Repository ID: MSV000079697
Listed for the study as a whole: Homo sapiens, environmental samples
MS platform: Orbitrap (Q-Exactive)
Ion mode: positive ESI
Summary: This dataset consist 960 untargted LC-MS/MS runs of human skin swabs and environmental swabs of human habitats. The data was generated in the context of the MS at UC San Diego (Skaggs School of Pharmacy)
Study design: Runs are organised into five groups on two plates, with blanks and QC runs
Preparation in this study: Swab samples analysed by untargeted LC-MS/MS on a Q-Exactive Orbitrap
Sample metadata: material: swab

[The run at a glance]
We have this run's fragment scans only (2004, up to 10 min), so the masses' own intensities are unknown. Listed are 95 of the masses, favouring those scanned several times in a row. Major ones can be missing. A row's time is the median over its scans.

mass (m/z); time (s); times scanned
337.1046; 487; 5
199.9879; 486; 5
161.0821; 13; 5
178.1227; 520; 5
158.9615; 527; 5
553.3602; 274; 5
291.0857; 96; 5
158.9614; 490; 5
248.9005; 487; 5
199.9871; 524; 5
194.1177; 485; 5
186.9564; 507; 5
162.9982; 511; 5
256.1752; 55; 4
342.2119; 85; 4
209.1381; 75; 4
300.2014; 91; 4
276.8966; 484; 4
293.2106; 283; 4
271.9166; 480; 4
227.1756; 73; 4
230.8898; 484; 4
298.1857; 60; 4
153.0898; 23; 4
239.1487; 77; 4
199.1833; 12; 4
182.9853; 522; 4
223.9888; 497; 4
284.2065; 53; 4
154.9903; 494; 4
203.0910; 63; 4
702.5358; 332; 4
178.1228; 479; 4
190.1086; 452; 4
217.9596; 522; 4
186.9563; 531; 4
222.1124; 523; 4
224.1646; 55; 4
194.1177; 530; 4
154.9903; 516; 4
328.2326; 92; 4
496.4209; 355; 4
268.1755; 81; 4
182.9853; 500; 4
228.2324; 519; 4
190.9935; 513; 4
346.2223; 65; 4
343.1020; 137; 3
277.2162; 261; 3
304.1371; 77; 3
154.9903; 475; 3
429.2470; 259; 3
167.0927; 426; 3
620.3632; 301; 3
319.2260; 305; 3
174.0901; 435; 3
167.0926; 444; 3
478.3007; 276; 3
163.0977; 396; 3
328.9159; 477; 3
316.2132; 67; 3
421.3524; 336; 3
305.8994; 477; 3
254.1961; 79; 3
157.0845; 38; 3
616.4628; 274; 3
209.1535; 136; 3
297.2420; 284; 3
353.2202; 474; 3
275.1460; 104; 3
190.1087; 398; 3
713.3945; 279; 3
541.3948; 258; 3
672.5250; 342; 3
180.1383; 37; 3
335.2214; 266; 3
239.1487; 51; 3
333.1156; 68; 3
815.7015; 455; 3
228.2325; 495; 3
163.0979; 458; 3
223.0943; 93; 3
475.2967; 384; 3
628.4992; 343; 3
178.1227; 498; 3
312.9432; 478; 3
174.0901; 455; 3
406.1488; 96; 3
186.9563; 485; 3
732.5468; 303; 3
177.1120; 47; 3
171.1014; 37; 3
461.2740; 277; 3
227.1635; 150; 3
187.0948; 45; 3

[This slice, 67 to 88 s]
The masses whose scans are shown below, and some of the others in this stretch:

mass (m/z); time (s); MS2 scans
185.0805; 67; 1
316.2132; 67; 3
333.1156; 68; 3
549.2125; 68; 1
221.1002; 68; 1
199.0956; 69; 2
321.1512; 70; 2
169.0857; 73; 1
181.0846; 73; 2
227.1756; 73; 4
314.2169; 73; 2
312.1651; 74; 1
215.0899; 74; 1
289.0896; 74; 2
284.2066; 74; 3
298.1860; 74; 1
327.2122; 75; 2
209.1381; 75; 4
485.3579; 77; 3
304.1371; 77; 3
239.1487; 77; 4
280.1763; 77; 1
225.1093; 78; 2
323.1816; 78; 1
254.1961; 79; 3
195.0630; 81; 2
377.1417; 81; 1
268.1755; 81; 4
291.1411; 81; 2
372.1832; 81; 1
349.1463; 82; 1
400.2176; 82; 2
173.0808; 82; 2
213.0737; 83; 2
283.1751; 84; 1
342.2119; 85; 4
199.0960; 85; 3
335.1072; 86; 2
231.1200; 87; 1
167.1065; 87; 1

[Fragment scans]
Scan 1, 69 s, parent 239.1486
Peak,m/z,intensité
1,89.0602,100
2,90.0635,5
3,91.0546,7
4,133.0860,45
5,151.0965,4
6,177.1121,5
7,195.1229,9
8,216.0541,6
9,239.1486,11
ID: Likely pentaethylene glycol, OCCOCCOCCOCCOCCO (C10H22O6, [M+H]+). Estimated probability 0.83.
Ranked candidates for C10H22O6 [M+H]+:
- pentaethylene glycol, OCCOCCOCCOCCOCCO, p=83%
- none of these, p=17%
Assigned peaks:
- 239.1486 C10H23O6+ (precursor)
- 195.1229 C8H19O5+ loss of C2H4O
- 151.0965 C6H15O4+ loss of C4H8O2
- 91.0546 C7H7+
- 89.0602 C4H9O2+

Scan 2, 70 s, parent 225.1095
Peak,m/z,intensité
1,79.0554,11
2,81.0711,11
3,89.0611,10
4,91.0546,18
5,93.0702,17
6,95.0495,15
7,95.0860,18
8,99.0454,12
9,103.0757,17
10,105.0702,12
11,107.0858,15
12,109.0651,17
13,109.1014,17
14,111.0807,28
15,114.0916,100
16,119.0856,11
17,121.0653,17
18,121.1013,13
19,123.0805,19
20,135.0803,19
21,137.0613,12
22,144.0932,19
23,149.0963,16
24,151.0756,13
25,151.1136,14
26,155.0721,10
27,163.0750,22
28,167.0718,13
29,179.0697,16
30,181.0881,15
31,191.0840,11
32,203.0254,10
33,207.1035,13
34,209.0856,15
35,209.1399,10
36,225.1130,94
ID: By mass alone: 114.0916 C6H12NO+, 111.0807 C7H11O+, 109.1014 C8H13+, 103.0757 C5H11O2+, 95.0860 C7H11+.

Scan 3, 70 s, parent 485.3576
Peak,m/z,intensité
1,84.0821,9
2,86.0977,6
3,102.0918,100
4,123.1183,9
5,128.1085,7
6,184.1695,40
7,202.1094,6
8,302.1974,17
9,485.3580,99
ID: Likely CC1(C)CC(OC(=O)CCC(=O)OC2CC(C)(C)N(CCO)C(C)(C)C2)CC(C)(C)N1CCO (C26H48N2O6, [M+H]+). Estimated probability 0.71. Class: Piperidines.
Ranked candidates for C26H48N2O6 [M+H]+:
- CC1(C)CC(OC(=O)CCC(=O)OC2CC(C)(C)N(CCO)C(C)(C)C2)CC(C)(C)N1CCO, p=71%
- CCON1C(C)(C)CC(OC(=O)CCC(=O)OC2CC(C)(C)N(OCC)C(C)(C)C2)CC1(C)C, p=4%
- none of these, p=25%
Assigned peaks:
- 485.3580 C26H49N2O6+ (precursor)
- 302.1974 C15H28NO5+
- 184.1695 C11H22NO+
- 102.0918 C5H12NO+

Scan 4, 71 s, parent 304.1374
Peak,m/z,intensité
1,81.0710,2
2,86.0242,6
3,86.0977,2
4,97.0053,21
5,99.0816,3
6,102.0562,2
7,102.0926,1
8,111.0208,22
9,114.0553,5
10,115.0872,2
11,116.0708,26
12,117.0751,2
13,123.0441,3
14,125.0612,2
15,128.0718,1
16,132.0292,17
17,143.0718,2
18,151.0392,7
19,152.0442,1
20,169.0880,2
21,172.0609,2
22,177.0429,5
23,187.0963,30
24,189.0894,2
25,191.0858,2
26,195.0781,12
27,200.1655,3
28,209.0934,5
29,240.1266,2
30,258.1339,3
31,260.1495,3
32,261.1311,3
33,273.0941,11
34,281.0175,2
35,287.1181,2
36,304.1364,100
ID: By mass alone: 116.0708 C5H10NO2+, 115.0872 C5H11N2O+, 114.0553 C5H8NO2+, 86.0242 C3H4NO2+.

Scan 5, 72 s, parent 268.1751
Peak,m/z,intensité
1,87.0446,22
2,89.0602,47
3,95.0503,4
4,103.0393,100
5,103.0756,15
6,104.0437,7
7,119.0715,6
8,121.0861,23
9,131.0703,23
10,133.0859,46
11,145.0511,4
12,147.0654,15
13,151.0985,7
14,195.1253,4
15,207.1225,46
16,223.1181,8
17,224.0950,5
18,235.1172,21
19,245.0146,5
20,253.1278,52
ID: Likely formula C11H22O6 ([M+NH4]+, ion C11H26NO6+). Estimated probability 0.78.
Assigned peaks:
- 223.1181 C9H19O6+ loss of C2H7N
- 207.1225 C9H19O5+ loss of C2H7NO
- 147.0654 C6H11O4+
- 131.0703 C6H11O3+
- 121.0861 C5H13O3+
- 103.0756 C5H11O2+
- 103.0393 C4H7O3+
- 89.0602 C4H9O2+
- 87.0446 C4H7O2+

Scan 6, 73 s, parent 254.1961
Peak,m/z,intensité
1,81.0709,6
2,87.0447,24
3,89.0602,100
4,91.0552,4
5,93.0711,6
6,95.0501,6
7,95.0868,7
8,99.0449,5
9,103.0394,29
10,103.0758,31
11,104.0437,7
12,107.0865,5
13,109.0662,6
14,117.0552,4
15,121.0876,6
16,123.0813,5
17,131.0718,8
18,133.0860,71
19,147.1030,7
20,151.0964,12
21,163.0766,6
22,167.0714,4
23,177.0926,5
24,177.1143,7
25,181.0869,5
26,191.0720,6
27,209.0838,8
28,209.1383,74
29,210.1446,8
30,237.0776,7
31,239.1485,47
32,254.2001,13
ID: Tentative composition C11H28NO5+. Estimated probability 0.62.
Assigned peaks:
- 209.1383 C9H21O5+ loss of C2H7N
- 151.0964 C6H15O4+
- 123.0813 C8H11O+
- 117.0552 C5H9O3+
- 107.0865 C8H11+
- 103.0758 C5H11O2+
- 103.0394 C4H7O3+
- 99.0449 C5H7O2+
- 95.0501 C6H7O+
- 91.0552 C7H7+
- 89.0602 C4H9O2+
- 87.0447 C4H7O2+
- 81.0709 C6H9+

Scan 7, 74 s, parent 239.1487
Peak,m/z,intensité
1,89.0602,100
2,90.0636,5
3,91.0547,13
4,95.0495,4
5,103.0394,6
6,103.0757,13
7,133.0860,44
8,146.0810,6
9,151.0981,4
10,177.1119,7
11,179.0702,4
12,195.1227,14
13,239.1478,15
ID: Likely pentaethylene glycol, OCCOCCOCCOCCOCCO (C10H22O6, [M+H]+). Estimated probability 0.83.
Ranked candidates for C10H22O6 [M+H]+:
- pentaethylene glycol, OCCOCCOCCOCCOCCO, p=83%
- none of these, p=17%
Assigned peaks:
- 239.1478 C10H23O6+ (precursor)
- 195.1227 C8H19O5+ loss of C2H4O
- 103.0757 C5H11O2+
- 103.0394 C4H7O3+
- 95.0495 C6H7O+
- 91.0547 C7H7+
- 89.0602 C4H9O2+

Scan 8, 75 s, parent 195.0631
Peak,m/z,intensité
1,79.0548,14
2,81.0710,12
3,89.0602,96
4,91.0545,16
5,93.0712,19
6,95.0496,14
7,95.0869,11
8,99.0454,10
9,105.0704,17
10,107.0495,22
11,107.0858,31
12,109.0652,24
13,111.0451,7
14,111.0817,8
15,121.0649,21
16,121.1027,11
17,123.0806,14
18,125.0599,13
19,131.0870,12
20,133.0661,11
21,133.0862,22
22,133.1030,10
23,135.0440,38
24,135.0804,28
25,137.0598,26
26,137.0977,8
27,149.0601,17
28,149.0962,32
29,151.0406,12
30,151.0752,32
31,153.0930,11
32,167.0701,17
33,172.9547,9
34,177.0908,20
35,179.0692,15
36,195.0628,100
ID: By mass alone: 125.0599 C7H9O2+, 109.0652 C7H9O+, 95.0496 C6H7O+, 89.0602 C4H9O2+, 79.0548 C6H7+.

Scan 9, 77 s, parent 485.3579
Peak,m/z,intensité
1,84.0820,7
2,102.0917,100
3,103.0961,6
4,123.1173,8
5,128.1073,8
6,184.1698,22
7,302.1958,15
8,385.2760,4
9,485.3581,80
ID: Likely CC1(C)CC(OC(=O)CCC(=O)OC2CC(C)(C)N(CCO)C(C)(C)C2)CC(C)(C)N1CCO (C26H48N2O6, [M+H]+). Estimated probability 0.72.
Ranked candidates for C26H48N2O6 [M+H]+:
- CC1(C)CC(OC(=O)CCC(=O)OC2CC(C)(C)N(CCO)C(C)(C)C2)CC(C)(C)N1CCO, p=72%
- CCON1C(C)(C)CC(OC(=O)CCC(=O)OC2CC(C)(C)N(OCC)C(C)(C)C2)CC1(C)C, p=4%
- none of these, p=24%
Assigned peaks:
- 485.3581 C26H49N2O6+ (precursor)
- 385.2760 C25H37O3+
- 302.1958 C15H28NO5+
- 184.1698 C11H22NO+
- 128.1073 C7H14NO+
- 123.1173 C9H15+
- 102.0917 C5H12NO+

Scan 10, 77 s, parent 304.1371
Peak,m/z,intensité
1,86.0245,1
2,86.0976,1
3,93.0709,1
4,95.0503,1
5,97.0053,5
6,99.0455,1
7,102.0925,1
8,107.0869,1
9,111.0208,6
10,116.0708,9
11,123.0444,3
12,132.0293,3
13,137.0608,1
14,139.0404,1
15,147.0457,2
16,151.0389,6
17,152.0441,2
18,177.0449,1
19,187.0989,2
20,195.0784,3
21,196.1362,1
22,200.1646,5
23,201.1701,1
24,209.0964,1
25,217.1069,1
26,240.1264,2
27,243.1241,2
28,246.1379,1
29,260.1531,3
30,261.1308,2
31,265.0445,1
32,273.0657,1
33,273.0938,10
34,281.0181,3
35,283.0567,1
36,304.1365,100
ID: Neutral losses: HNCO to 261.1308. By mass alone: 123.0444 C7H7O2+, 116.0708 C5H10NO2+, 93.0709 C7H9+, 86.0245 C3H4NO2+.

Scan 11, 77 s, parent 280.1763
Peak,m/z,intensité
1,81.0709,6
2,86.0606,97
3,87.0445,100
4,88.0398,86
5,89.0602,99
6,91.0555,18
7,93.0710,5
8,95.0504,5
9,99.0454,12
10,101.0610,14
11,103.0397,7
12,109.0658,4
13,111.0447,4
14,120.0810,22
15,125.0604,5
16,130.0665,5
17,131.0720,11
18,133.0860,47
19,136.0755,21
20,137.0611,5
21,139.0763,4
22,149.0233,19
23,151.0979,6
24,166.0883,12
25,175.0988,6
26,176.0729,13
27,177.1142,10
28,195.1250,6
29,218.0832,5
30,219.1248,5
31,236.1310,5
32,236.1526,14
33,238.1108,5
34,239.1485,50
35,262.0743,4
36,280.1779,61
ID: By mass alone: 103.0397 C4H7O3+, 89.0602 C4H9O2+, 88.0398 C3H6NO2+, 87.0445 C4H7O2+, 86.0606 C4H8NO+. Formula candidates: C12H26NO6+ 0.17.

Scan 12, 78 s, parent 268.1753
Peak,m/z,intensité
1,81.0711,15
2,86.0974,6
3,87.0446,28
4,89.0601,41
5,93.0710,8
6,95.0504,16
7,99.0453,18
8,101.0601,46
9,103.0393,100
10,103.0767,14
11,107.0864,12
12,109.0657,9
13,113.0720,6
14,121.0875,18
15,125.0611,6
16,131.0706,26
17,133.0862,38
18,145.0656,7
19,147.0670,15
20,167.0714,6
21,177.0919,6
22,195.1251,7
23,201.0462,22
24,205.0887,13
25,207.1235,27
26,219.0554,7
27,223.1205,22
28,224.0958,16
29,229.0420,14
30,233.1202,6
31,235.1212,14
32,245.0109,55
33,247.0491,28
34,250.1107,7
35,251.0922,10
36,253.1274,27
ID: Tentative composition C11H26NO6+. Estimated probability 0.65.
Assigned peaks:
- 207.1235 C9H19O5+ loss of C2H7NO
- 145.0656 C10H9O+
- 131.0706 C6H11O3+
- 109.0657 C7H9O+
- 107.0864 C8H11+
- 103.0393 C4H7O3+
- 101.0601 C5H9O2+
- 89.0601 C4H9O2+
- 87.0446 C4H7O2+

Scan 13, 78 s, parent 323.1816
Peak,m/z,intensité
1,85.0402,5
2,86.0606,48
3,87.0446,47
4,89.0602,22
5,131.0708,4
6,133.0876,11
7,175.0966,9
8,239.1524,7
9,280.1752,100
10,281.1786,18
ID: By mass alone: 89.0602 C4H9O2+, 87.0446 C4H7O2+, 86.0606 C4H8NO+, 85.0402 C3H5N2O+. Formula candidates: C13H27N2O7+ 0.25.

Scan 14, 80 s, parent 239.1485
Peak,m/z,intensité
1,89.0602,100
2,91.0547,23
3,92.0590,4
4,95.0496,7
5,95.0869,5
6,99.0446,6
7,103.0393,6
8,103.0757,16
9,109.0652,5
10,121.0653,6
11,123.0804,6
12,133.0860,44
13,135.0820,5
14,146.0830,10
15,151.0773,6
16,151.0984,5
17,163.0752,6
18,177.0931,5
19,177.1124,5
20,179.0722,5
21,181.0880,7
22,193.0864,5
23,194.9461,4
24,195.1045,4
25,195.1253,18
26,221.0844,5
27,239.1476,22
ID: [M+H]+ of C10H22O6; a weak lead is pentaethylene glycol, OCCOCCOCCOCCOCCO or something close to it. Estimated probability 0.58.
Ranked candidates for C10H22O6 [M+H]+:
- pentaethylene glycol, OCCOCCOCCOCCOCCO, p=43%
- none of these, p=57%
Assigned peaks:
- 239.1476 C10H23O6+ (precursor)
- 123.0804 C8H11O+
- 121.0653 C8H9O+
- 109.0652 C7H9O+
- 103.0757 C5H11O2+
- 103.0393 C4H7O3+
- 99.0446 C5H7O2+
- 95.0496 C6H7O+
- 91.0547 C7H7+
- 89.0602 C4H9O2+

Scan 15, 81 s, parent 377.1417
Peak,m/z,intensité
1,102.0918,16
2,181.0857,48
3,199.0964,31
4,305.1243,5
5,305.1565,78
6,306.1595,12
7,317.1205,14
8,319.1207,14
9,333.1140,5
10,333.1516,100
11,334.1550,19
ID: Likely formula C14H26O10 ([M+Na]+, ion C14H26NaO10+). Another ion of the same compound would help confirm this. Estimated probability 0.83.
Assigned peaks:
- 333.1516 C13H26NaO8+ loss of CO2
- 317.1205 C12H22NaO8+ loss of C2H4O2
- 305.1565 C12H26NaO7+ loss of C2O3
- 305.1243 C13H21O8+
- 199.0964 C10H15O4+
- 181.0857 C10H13O3+

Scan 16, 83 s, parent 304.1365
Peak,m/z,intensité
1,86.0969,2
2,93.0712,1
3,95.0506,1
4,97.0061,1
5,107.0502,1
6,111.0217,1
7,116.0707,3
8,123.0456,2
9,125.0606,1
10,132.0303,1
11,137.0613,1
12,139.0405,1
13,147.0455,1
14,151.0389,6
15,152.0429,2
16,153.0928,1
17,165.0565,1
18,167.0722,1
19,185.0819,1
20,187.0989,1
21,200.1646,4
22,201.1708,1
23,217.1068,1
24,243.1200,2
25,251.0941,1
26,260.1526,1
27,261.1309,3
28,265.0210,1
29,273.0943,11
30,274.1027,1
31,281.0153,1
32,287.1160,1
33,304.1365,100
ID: [M+Na]+ of C11H23NO7; best candidate, uncertain: NC(=O)OCCOCCOCCOCCOCCO. Another ion of the same compound would help confirm this. Estimated probability 0.67.
Assigned peaks:
- 304.1365 C11H23NNaO7+ (precursor)
- 273.0943 C10H18NaO7+ loss of CH5N
- 261.1309 C10H22NaO6+ loss of HNCO
- 243.1200 C10H20NaO5+ loss of CH3NO2
- 217.1068 C10H17O5+
- 185.0819 C9H13O4+
- 151.0389 C8H7O3+
- 125.0606 C7H9O2+
- 116.0707 C5H10NO2+
- 107.0502 C7H7O+
- 86.0969 C5H12N+

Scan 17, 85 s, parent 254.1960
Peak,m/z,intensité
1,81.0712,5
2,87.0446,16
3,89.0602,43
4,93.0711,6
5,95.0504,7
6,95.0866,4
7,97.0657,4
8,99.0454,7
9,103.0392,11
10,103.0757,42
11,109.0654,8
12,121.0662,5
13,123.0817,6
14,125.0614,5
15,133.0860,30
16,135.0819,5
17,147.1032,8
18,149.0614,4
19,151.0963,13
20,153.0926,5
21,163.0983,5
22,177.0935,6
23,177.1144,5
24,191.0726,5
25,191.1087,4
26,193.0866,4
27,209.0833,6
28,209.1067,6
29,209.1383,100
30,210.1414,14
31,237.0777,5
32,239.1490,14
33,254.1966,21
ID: Likely formula C11H24O5 ([M+NH4]+, ion C11H28NO5+). Estimated probability 0.76.
Assigned peaks:
- 254.1966 C11H28NO5+ (precursor)
- 209.1383 C9H21O5+ loss of C2H7N
- 151.0963 C6H15O4+
- 109.0654 C7H9O+
- 103.0757 C5H11O2+
- 103.0392 C4H7O3+
- 97.0657 C6H9O+
- 95.0866 C7H11+
- 89.0602 C4H9O2+
- 87.0446 C4H7O2+

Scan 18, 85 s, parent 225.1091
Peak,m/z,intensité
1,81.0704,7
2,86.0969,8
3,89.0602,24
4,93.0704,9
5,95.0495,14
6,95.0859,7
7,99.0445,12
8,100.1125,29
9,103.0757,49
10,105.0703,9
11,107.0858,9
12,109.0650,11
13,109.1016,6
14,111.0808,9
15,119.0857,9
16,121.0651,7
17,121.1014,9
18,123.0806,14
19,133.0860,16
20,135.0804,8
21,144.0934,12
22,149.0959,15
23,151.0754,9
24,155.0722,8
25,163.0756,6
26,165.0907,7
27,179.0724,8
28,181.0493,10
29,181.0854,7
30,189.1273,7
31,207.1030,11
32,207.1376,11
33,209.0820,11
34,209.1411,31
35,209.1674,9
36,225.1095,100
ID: By mass alone: 111.0808 C7H11O+, 109.1016 C8H13+, 103.0757 C5H11O2+, 99.0445 C5H7O2+, 95.0859 C7H11+, 89.0602 C4H9O2+, 81.0704 C6H9+.

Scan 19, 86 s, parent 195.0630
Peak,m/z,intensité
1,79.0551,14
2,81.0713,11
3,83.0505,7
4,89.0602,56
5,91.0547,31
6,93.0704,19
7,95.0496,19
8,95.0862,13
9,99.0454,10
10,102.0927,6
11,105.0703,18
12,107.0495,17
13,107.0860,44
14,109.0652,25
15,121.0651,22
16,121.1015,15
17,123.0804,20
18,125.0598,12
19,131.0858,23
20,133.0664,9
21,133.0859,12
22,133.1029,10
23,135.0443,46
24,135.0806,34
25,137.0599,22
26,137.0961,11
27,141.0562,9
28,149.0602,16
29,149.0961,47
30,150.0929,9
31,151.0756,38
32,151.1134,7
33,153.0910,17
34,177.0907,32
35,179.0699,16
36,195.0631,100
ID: The ion is C8H12NaO4+. Another ion of the same compound would help confirm this. Estimated probability 0.95.
Assigned peaks:
- 195.0631 C8H12NaO4+ (precursor)
- 137.0599 C8H9O2+
- 135.0443 C8H7O2+
- 125.0598 C7H9O2+ loss of CH3NaO2
- 121.0651 C8H9O+
- 109.0652 C7H9O+ loss of CH3NaO3
- 107.0495 C7H7O+
- 95.0496 C6H7O+
- 93.0704 C7H9+
- 91.0547 C7H7+
- 89.0602 C4H9O2+
- 79.0551 C6H7+

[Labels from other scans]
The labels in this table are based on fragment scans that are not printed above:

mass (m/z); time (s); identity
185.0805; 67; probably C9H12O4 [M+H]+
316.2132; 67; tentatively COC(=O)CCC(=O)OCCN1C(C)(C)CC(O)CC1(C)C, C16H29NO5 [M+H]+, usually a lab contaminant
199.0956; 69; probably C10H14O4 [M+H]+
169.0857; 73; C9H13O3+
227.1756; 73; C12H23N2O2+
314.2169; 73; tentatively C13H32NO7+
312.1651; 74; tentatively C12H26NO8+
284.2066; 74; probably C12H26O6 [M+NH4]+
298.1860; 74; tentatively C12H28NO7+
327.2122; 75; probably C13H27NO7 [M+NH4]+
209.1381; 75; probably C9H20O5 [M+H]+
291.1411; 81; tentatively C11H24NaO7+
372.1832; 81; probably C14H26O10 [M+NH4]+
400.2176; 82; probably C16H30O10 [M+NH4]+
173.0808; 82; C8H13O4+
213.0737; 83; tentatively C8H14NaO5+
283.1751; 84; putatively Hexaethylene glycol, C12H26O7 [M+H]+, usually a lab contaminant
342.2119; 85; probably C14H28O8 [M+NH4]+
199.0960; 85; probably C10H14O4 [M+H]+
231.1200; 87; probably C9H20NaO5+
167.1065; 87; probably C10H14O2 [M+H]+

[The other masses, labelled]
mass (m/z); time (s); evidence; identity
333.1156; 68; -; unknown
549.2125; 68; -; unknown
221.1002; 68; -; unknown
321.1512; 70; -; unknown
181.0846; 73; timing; probably [M+H-H2O]+ of the molecule that gives 199.0956 (C10H14O4)
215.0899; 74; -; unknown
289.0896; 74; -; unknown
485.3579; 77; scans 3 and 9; likely CC1(C)CC(OC(=O)CCC(=O)OC2CC(C)(C)N(CCO)C(C)(C)C2)CC(C)(C)N1CCO, C26H48N2O6 [M+H]+, usually a lab contaminant
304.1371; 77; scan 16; tentatively NC(=O)OCCOCCOCCOCCOCCO, C11H23NO7 [M+Na]+, usually a lab contaminant
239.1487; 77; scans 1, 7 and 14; likely pentaethylene glycol, C10H22O6 [M+H]+, usually a lab contaminant
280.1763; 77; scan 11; unknown
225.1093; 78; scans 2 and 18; unknown
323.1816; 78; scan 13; unknown
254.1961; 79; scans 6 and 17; probably C11H24O5 [M+NH4]+
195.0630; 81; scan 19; probably C8H12NaO4+
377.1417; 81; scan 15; probably C14H26O10 [M+Na]+
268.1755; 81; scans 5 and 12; probably C11H22O6 [M+NH4]+
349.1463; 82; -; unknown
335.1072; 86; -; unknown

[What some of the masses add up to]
- At 69 s, 2 masses probably come from one molecule, C10H14O4: 199.0956 [M+H]+ and 181.0846 [M+H-H2O]+.